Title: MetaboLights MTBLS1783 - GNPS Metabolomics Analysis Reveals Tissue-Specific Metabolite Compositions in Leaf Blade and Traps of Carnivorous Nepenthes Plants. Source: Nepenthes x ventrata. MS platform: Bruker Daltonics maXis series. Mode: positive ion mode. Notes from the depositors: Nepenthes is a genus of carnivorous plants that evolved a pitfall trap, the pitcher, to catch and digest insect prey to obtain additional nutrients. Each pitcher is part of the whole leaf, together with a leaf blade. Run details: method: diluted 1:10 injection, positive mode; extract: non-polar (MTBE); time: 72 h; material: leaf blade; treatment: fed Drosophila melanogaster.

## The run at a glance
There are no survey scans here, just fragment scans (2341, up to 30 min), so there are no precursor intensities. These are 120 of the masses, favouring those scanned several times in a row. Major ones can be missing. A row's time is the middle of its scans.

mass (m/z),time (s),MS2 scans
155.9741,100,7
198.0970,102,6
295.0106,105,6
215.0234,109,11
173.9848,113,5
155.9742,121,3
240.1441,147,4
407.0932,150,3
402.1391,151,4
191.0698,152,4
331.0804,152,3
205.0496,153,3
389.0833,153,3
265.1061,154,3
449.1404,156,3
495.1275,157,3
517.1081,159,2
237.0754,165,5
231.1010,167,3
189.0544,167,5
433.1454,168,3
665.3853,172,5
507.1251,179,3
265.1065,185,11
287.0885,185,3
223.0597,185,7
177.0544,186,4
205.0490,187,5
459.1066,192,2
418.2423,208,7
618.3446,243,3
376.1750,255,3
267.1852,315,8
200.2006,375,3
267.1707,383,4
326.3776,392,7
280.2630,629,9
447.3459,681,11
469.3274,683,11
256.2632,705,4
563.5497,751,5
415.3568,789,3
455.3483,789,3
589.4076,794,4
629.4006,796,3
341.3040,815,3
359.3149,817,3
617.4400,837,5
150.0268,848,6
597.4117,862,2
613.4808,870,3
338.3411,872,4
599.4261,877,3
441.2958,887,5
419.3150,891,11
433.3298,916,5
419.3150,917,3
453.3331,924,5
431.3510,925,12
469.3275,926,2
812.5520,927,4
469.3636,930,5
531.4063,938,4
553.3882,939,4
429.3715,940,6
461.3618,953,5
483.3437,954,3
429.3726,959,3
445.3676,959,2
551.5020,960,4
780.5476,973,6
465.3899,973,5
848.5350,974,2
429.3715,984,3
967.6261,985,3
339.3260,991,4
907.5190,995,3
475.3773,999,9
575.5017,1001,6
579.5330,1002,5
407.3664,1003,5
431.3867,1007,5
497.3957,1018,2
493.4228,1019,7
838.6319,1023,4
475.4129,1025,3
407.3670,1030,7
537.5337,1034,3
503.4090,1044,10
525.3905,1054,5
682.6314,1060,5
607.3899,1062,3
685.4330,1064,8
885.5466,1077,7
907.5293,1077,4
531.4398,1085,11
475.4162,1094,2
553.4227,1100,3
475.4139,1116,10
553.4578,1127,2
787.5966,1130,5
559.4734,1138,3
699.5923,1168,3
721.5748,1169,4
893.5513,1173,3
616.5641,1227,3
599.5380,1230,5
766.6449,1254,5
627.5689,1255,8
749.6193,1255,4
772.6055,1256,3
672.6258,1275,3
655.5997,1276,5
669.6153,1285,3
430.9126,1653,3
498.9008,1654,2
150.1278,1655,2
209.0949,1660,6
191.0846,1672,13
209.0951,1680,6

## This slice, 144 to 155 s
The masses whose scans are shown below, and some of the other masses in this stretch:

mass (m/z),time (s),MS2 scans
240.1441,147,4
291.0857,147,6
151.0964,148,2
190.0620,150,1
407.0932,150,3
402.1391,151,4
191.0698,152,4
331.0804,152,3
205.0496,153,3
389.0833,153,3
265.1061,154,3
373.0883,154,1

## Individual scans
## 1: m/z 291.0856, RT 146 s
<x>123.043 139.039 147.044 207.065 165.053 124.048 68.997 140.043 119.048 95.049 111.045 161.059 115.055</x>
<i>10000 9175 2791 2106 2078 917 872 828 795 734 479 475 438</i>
Neutral formula C15H14O6 ([M+H]+); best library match epicatechin, SMILES Oc1cc(O)c2c(c1)OC(c1ccc(O)c(O)c1)C(O)C2. Alternative with the same formula: 3`,4,4`,5,7-Pentahydroxyflavan (Oc1cc(O)c2c(c1)OC(c1ccc(O)c(O)c1)CC2O).
Peak formulas, by exact mass: 207.065 C11H11O4+ (C4H4O2 lost); 161.059 C10H9O2+; 147.044 C9H7O2+; 139.039 C7H7O3+; 123.043 C7H7O2+; 119.048 C8H7O+; 95.049 C6H7O+

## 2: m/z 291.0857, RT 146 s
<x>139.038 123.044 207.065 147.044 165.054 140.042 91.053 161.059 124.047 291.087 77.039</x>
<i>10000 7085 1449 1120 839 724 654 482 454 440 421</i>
Level 2: epicatechin | C15H14O6 | [M+H]+ | Oc1cc(O)c2c(c1)OC(c1ccc(O)c(O)c1)C(O)C2 Could also be 3`,4,4`,5,7-Pentahydroxyflavan (Oc1cc(O)c2c(c1)OC(c1ccc(O)c(O)c1)CC2O).
Peak formulas, by exact mass: 291.087 precursor; 207.065 C11H11O4+ (C4H4O2 lost); 165.054 C9H9O3+; 161.059 C10H9O2+; 147.044 C9H7O2+; 139.038 C7H7O3+; 123.044 C7H7O2+; 91.053 C7H7+

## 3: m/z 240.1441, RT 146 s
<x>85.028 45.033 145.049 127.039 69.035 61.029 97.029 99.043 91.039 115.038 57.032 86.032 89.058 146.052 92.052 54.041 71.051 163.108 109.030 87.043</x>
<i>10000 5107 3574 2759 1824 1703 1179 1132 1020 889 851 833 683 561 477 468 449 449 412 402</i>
Likely formula C9H18O6 ([M+NH4]+, ion C9H22NO6+).
Possible structures for C9H18O6 [M+NH4]+ (probability): 2-(hydroxymethyl)-6-propan-2-yloxyoxane-3,4,5-triol, CC(C)OC1OC(CO)C(O)C(O)C1O (0.33); 2-(hydroxymethyl)-6-propoxyoxane-3,4,5-triol, CCCOC1OC(CO)C(O)C(O)C1O (0.22); something else (0.45)
Peak formulas, by exact mass: 145.049 C6H9O4+; 127.039 C6H7O3+; 115.038 C5H7O3+; 99.043 C5H7O2+; 91.039 C3H7O3+; 85.028 C4H5O2+; 61.029 C2H5O2+; 57.032 C3H5O+; 45.033 C2H5O+

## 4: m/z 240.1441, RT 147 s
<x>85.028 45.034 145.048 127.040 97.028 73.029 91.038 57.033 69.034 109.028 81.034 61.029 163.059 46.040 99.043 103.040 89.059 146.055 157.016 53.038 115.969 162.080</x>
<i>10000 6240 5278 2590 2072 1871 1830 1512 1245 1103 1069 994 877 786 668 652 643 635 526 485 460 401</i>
Likely formula C9H18O6 ([M+NH4]+, ion C9H22NO6+). Class: Organooxygen compounds.
Possible structures for C9H18O6 [M+NH4]+ (probability): 2-(hydroxymethyl)-6-propan-2-yloxyoxane-3,4,5-triol, CC(C)OC1OC(CO)C(O)C(O)C1O (0.33); 2-(hydroxymethyl)-6-propoxyoxane-3,4,5-triol, CCCOC1OC(CO)C(O)C(O)C1O (0.22); something else (0.45)
Peak formulas, by exact mass: 163.059 C6H11O5+; 145.048 C6H9O4+; 109.028 C6H5O2+; 99.043 C5H7O2+; 97.028 C5H5O2+; 91.038 C3H7O3+; 89.059 C4H9O2+; 85.028 C4H5O2+; 81.034 C5H5O+; 73.029 C3H5O2+; 69.034 C4H5O+; 61.029 C2H5O2+; 57.033 C3H5O+; 53.038 C4H5+; 45.034 C2H5O+

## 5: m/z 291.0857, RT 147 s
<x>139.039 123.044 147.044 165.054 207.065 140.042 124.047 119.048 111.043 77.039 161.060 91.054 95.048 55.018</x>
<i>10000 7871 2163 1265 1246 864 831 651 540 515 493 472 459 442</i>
epicatechin, C15H14O6, [M+H]+, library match (level 2). SMILES Oc1cc(O)c2c(c1)OC(c1ccc(O)c(O)c1)C(O)C2 Alternative with the same formula: 3`,4,4`,5,7-Pentahydroxyflavan (Oc1cc(O)c2c(c1)OC(c1ccc(O)c(O)c1)CC2O).
Peak formulas, by exact mass: 207.065 C11H11O4+ (C4H4O2 lost); 165.054 C9H9O3+; 161.060 C10H9O2+; 147.044 C9H7O2+; 139.039 C7H7O3+; 123.044 C7H7O2+; 119.048 C8H7O+; 95.048 C6H7O+; 91.054 C7H7+; 55.018 C3H3O+

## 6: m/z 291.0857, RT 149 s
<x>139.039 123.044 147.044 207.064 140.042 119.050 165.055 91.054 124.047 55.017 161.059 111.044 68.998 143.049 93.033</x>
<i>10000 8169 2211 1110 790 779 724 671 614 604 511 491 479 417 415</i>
Level 2: epicatechin | C15H14O6 | [M+H]+ | Oc1cc(O)c2c(c1)OC(c1ccc(O)c(O)c1)C(O)C2 Ambiguous: 3`,4,4`,5,7-Pentahydroxyflavan (Oc1cc(O)c2c(c1)OC(c1ccc(O)c(O)c1)CC2O) fits too.
Peak formulas, by exact mass: 207.064 C11H11O4+ (C4H4O2 lost); 165.055 C9H9O3+; 161.059 C10H9O2+; 147.044 C9H7O2+; 143.049 C10H7O+; 139.039 C7H7O3+; 123.044 C7H7O2+; 119.050 C8H7O+; 111.044 C6H7O2+; 93.033 C6H5O+; 91.054 C7H7+; 68.998 C3HO2+; 55.017 C3H3O+

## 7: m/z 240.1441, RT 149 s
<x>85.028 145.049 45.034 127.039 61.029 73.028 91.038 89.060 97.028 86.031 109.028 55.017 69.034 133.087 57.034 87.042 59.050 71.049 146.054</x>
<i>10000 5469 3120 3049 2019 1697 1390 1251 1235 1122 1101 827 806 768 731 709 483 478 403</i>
Likely formula C9H18O6 ([M+NH4]+, ion C9H22NO6+).
Possible structures for C9H18O6 [M+NH4]+ (probability): 2-(hydroxymethyl)-6-propan-2-yloxyoxane-3,4,5-triol, CC(C)OC1OC(CO)C(O)C(O)C1O (0.33); 2-(hydroxymethyl)-6-propoxyoxane-3,4,5-triol, CCCOC1OC(CO)C(O)C(O)C1O (0.22); something else (0.45)
Peak formulas, by exact mass: 145.049 C6H9O4+; 127.039 C6H7O3+; 109.028 C6H5O2+; 97.028 C5H5O2+; 91.038 C3H7O3+; 89.060 C4H9O2+; 85.028 C4H5O2+; 73.028 C3H5O2+; 71.049 C4H7O+; 69.034 C4H5O+; 61.029 C2H5O2+; 59.050 C3H7O+; 57.034 C3H5O+; 55.017 C3H3O+; 45.034 C2H5O+

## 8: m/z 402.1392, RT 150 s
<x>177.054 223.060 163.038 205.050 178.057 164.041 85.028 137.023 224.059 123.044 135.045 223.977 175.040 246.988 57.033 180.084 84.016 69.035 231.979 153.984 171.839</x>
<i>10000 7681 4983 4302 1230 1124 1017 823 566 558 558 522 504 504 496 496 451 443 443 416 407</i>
Likely formula C17H20O10 ([M+NH4]+, ion C17H24NO10+).
Peak formulas, by exact mass: 223.060 C11H11O5+; 205.050 C11H9O4+; 177.054 C10H9O3+; 163.038 C9H7O3+; 137.023 C7H5O3+; 123.044 C7H7O2+; 85.028 C4H5O2+; 57.033 C3H5O+

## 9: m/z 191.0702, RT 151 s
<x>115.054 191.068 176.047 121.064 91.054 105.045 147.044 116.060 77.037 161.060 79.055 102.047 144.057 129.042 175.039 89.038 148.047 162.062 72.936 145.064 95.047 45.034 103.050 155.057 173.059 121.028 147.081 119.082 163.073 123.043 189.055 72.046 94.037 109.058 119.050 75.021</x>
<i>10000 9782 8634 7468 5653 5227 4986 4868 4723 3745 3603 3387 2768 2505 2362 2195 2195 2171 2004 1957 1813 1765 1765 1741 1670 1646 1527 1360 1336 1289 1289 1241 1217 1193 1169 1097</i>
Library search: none. No confident formula. Losses from the precursor: H2O to 173.059, CH2O to 161.060, CO2 to 147.081. Fragments with one fitting formula: 115.054 C9H7+, 91.054 C7H7+, 89.038 C7H5+, 79.055 C6H7+, 45.034 C2H5O+. Possible markers: 91.054 (benzyl or tropylium).

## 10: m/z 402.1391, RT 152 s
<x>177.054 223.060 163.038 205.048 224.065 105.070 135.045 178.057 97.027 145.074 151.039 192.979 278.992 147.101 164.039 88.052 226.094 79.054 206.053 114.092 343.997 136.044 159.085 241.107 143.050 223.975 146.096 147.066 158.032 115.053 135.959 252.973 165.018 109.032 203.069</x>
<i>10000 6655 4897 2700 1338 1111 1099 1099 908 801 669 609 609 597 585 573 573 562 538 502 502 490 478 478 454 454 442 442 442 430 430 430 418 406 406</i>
Likely formula C17H20O10 ([M+NH4]+, ion C17H24NO10+).
Peak formulas, by exact mass: 241.107 C12H17O5+; 223.060 C11H11O5+; 205.048 C11H9O4+; 177.054 C10H9O3+; 165.018 C8H5O4+; 151.039 C8H7O3+; 147.101 C7H15O3+; 135.045 C8H7O2+; 115.053 C9H7+; 105.070 C8H9+; 79.054 C6H7+

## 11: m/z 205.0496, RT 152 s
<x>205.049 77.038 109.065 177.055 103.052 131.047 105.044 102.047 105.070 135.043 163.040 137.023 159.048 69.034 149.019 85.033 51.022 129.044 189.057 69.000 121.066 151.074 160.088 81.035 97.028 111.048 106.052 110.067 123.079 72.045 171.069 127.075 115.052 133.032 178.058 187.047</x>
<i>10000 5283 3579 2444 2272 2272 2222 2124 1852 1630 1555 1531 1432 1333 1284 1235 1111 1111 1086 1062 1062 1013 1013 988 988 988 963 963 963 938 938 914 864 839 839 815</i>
Tentative composition C11H9O4+.

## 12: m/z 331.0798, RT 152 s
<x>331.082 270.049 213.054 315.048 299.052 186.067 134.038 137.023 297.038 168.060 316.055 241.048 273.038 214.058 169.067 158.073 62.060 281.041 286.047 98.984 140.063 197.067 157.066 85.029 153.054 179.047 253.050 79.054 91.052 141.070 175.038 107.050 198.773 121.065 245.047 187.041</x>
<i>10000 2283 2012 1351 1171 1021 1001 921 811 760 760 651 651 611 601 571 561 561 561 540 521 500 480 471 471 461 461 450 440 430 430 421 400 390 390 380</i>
The ion is C17H15O7+.

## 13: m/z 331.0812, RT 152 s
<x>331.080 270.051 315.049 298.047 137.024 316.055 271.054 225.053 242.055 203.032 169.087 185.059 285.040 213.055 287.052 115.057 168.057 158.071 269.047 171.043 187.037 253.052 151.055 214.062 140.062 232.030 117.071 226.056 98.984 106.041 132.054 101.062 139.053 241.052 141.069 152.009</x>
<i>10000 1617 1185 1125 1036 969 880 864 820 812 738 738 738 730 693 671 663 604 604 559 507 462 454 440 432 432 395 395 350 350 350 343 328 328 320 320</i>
Tentative composition C17H15O7+.

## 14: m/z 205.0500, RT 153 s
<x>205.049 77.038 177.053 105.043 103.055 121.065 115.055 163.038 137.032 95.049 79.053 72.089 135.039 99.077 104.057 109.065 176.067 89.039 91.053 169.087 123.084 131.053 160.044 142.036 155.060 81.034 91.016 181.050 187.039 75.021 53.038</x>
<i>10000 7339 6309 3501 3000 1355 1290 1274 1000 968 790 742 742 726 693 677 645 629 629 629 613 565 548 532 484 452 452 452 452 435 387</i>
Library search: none. No confident formula. Fragments with one fitting formula: 95.049 C6H7O+, 89.039 C7H5+, 77.038 C6H5+.

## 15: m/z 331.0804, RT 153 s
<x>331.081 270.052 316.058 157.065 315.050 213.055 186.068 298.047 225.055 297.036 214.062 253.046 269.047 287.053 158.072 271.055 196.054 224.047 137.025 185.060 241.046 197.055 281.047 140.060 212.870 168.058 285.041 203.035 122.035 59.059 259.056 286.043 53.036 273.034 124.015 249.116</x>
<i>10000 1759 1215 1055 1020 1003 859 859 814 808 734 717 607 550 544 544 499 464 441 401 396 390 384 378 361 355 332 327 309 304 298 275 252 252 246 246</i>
The ion is C17H15O7+.
Peak formulas, by exact mass: 331.081 precursor; 316.058 C16H12O7+•; 315.050 C16H11O7+ (CH4 lost); 298.047 C16H10O6+•; 270.052 C15H10O5+•; 225.055 C14H9O3+; 224.047 C14H8O3+•; 214.062 C13H10O3+•; 213.055 C13H9O3+; 186.068 C12H10O2+•; 185.060 C12H9O2+; 158.072 C11H10O+•; 157.065 C11H9O+; 124.015 C6H4O3+•; 122.035 C7H6O2+•

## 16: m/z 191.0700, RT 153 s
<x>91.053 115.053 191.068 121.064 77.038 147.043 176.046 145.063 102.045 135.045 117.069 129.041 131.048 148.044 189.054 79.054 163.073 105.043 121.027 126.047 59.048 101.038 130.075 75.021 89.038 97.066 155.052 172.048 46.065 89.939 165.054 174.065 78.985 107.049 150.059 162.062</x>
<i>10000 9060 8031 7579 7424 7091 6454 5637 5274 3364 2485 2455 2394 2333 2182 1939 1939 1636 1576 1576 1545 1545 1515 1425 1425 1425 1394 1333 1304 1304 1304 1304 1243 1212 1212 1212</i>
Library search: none. No confident formula. Losses from the precursor: C2H4O2 to 131.048, C2H2O3 to 117.069. Fragments with one fitting formula: 121.064 C8H9O+, 117.069 C9H9+, 107.049 C7H7O+, 79.054 C6H7+, 77.038 C6H5+, 46.065 C2H8N+.

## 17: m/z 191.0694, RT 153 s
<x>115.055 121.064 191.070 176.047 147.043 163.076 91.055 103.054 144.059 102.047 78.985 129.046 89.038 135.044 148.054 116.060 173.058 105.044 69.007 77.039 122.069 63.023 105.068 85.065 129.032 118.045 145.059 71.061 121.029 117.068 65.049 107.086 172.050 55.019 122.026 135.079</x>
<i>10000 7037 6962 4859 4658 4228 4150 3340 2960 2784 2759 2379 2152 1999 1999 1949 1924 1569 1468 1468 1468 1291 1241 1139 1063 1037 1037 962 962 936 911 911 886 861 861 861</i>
The ion is C11H11O3+. A better scan would help confirm this.
Peak formulas, by exact mass: 191.070 precursor; 176.047 C10H8O3+•; 163.076 C10H11O2+ (CO lost); 147.043 C9H7O2+ (C2H4O lost); 135.044 C8H7O2+ (C3H4O lost); 121.064 C8H9O+ (C3H2O2 lost); 121.029 C7H5O2+ (C4H6O lost); 115.055 C9H7+ (C2H4O3 lost); 107.086 C8H11+ (C3O3 lost); 103.054 C8H7+ (C3H4O3 lost); 91.055 C7H7+; 89.038 C7H5+; 77.039 C6H5+; 63.023 C5H3+

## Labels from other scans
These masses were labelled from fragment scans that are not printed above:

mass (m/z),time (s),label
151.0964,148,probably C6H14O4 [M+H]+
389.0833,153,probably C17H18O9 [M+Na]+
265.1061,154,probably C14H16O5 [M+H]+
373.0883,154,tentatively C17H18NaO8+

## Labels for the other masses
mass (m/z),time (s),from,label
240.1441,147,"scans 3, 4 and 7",probably C9H18O6 [M+NH4]+
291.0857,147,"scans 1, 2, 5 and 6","putatively epicatechin or an isomer, C15H14O6 [M+H]+"
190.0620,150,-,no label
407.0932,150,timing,probably [M+Na]+ of the molecule that gives 402.1391 (C17H20O10)
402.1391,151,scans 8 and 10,probably C17H20O10 [M+NH4]+
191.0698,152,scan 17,probably C11H11O3+
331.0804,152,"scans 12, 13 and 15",probably C17H15O7+
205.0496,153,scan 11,tentatively C11H9O4+

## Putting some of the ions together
- At 151 s, 2 masses probably come from one molecule, C17H20O10: 402.1391 [M+NH4]+ and 407.0932 [M+Na]+.